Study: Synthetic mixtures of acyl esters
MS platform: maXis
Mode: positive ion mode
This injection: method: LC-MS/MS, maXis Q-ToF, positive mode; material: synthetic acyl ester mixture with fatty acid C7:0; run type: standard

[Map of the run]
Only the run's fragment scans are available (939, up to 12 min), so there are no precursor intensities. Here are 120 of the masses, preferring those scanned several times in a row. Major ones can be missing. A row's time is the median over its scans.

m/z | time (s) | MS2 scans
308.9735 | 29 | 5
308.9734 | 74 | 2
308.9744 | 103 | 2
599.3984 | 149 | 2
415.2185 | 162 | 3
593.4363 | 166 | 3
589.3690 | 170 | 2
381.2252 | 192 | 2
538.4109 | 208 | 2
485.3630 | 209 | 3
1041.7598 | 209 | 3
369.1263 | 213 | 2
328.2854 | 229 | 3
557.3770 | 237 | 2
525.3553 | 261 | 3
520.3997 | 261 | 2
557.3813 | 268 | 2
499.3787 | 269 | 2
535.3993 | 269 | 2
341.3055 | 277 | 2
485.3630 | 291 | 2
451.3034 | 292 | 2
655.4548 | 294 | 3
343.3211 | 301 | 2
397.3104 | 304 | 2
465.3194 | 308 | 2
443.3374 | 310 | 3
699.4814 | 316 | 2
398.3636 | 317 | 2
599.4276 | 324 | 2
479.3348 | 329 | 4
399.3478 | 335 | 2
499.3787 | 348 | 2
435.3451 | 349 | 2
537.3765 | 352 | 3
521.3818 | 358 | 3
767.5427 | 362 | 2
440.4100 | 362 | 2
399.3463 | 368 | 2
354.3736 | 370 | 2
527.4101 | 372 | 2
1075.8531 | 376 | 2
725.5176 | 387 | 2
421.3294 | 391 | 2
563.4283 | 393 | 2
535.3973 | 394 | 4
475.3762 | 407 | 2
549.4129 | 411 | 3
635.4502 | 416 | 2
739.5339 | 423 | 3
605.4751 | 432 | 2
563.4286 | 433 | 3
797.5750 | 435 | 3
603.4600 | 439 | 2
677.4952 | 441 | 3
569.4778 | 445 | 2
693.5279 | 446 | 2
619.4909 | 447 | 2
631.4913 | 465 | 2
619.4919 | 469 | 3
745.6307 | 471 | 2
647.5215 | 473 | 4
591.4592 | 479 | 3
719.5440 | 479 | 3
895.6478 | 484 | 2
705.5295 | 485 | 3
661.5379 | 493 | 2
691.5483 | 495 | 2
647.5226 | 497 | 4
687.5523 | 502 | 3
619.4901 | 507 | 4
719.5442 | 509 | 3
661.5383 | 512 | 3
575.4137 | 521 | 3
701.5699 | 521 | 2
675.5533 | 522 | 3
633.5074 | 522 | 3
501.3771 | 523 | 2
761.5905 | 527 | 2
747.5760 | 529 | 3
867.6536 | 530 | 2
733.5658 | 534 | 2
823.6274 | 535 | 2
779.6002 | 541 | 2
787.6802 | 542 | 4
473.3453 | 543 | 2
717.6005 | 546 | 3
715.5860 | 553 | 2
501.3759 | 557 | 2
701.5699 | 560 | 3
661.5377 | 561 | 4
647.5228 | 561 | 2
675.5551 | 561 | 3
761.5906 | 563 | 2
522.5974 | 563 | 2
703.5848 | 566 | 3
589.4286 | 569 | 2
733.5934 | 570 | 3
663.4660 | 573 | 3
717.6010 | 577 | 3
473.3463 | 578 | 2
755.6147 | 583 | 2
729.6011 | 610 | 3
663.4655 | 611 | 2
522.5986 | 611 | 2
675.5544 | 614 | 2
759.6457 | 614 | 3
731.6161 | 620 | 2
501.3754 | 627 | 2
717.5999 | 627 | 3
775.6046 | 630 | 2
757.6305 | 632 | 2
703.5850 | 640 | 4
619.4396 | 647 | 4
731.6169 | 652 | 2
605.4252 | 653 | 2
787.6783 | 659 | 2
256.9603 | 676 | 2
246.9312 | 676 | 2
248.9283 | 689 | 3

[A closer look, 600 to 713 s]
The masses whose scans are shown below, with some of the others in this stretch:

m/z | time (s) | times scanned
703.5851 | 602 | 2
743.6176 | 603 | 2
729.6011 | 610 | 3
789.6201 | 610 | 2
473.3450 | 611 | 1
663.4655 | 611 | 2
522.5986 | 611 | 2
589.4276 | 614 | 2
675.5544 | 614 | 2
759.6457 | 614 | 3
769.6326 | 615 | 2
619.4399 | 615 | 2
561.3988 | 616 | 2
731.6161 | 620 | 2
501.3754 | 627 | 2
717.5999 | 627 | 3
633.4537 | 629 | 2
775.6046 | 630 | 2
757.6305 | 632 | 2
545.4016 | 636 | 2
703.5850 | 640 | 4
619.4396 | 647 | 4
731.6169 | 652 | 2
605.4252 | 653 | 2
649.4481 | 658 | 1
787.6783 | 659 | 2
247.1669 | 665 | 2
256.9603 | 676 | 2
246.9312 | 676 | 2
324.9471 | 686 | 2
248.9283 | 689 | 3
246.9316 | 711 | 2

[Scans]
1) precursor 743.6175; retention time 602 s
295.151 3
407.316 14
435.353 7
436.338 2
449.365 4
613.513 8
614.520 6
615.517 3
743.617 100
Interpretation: Best ion formula, uncertain: C45H84NaO6+. This scan alone may not settle the call.

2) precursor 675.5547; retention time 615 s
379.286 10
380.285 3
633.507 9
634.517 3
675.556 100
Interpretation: Best ion formula, uncertain: C40H76NaO6+. This scan alone may not settle the call.
Peaks: 379.286 C23H39O4+; 633.507 C37H70NaO6+; 675.556 C40H76NaO6+ (precursor)

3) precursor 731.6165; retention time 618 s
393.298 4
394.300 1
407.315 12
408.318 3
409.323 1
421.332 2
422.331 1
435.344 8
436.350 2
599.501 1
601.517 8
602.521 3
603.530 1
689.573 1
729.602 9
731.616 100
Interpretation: Best ion formula, uncertain: C44H84NaO6+. This scan alone may not settle the call.
Peaks: 393.298 C22H42NaO4+; 421.332 C26H45O4+; 435.344 C25H48NaO4+; 599.501 C37H68NaO4+; 601.517 C37H70NaO4+; 689.573 C41H78NaO6+; 731.616 C44H84NaO6+ (precursor)

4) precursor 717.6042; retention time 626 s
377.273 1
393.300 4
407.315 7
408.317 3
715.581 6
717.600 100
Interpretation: Best ion formula, uncertain: C45H81O6+.
Peaks: 393.300 C24H41O4+; 407.315 C25H43O4+; 717.600 C45H81O6+ (precursor)

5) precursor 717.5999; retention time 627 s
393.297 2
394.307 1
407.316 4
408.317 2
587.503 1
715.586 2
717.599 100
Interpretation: Best ion formula, uncertain: C43H82NaO6+.
Peaks: 393.297 C22H42NaO4+; 407.316 C25H43O4+; 587.503 C36H68NaO4+; 717.599 C43H82NaO6+ (precursor)

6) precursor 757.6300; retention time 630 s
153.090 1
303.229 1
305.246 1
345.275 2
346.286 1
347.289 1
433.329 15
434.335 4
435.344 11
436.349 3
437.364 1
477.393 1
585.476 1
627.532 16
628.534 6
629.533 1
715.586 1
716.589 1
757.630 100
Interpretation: Best ion formula, uncertain: C46H86NaO6+.
Peaks: 153.090 C9H13O2+; 303.229 C18H32NaO2+; 305.246 C18H34NaO2+; 433.329 C25H46NaO4+; 435.344 C25H48NaO4+; 627.532 C39H72NaO4+; 715.586 C43H80NaO6+; 757.630 C46H86NaO6+ (precursor)

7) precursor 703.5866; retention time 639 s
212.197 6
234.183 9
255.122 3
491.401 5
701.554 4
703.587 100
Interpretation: Best ion formula, uncertain: C42H80NaO6+. This scan alone may not settle the call.

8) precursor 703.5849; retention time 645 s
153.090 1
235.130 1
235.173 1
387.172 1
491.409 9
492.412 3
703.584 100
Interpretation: Best ion formula, uncertain: C42H80NaO6+.
Peaks: 235.130 C12H20NaO3+; 703.584 C42H80NaO6+ (precursor)

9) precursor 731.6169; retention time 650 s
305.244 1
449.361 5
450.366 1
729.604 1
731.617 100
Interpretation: Ion C44H84NaO6+, likely [M+Na]+ of C44H84O6; structure open. Likely class: Glycerolipids. This scan alone may not settle the call.
Peaks: 305.244 C18H34NaO2+; 449.361 C26H50NaO4+; 731.617 C44H84NaO6+ (precursor)

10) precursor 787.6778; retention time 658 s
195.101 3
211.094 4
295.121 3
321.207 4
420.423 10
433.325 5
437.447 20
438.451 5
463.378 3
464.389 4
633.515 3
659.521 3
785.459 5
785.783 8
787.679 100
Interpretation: Best ion formula, uncertain: C50H91O6+. This scan alone may not settle the call.

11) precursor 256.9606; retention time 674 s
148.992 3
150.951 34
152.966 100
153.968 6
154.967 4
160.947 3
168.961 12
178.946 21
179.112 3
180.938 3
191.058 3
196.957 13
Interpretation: Reads as inorganic or metal-containing ion.

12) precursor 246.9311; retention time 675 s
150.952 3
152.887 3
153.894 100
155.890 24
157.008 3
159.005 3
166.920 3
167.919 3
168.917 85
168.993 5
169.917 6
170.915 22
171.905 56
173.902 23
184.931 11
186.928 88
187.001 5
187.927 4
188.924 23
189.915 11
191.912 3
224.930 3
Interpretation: Reads as inorganic or metal-containing ion.

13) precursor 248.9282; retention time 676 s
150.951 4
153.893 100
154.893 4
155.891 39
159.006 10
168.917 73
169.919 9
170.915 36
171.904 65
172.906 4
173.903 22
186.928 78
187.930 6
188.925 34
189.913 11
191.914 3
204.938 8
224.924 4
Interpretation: Reads as inorganic or metal-containing ion.

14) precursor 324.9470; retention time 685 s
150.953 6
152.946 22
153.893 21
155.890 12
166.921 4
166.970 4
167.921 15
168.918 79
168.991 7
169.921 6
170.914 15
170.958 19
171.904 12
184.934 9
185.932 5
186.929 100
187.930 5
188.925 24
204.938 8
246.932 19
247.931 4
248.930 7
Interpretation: Reads as inorganic or metal-containing ion.

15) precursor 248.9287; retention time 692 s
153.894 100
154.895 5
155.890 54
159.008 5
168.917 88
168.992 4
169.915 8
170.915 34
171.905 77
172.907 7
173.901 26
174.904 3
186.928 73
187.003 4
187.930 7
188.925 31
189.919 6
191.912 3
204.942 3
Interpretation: Reads as inorganic or metal-containing ion.

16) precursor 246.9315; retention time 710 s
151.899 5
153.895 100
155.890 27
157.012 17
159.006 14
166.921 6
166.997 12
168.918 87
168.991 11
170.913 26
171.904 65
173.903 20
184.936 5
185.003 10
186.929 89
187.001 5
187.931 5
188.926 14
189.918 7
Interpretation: Reads as inorganic or metal-containing ion.

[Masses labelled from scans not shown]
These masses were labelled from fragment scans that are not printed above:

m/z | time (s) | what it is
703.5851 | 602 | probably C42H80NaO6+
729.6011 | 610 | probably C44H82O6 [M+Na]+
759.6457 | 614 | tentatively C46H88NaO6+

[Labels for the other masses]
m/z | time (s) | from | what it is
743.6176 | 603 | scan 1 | tentatively C45H84NaO6+
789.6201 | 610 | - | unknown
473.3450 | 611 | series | probably a PEG-type polymer or detergent, one of a series with steps of C2H4O
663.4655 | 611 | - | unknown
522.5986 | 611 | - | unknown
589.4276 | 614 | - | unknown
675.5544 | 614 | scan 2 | tentatively C40H76NaO6+
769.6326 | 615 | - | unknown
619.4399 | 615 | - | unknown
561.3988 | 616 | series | probably a PEG-type polymer or detergent, one of a series with steps of C2H4O
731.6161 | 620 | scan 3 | tentatively C44H84NaO6+
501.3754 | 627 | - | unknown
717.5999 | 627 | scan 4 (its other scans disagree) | tentatively C45H81O6+
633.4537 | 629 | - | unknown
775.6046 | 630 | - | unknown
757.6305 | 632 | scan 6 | tentatively C46H86NaO6+
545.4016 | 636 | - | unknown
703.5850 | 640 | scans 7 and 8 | tentatively C42H80NaO6+
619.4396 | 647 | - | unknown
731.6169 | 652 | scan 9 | probably C44H84O6 [M+Na]+
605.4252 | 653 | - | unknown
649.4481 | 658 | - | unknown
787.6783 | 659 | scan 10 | tentatively C50H91O6+
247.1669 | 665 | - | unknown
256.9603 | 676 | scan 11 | probably an inorganic or metal-containing ion
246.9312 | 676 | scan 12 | probably an inorganic or metal-containing ion
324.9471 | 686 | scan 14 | probably an inorganic or metal-containing ion
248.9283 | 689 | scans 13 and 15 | probably an inorganic or metal-containing ion
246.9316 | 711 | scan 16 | probably an inorganic or metal-containing ion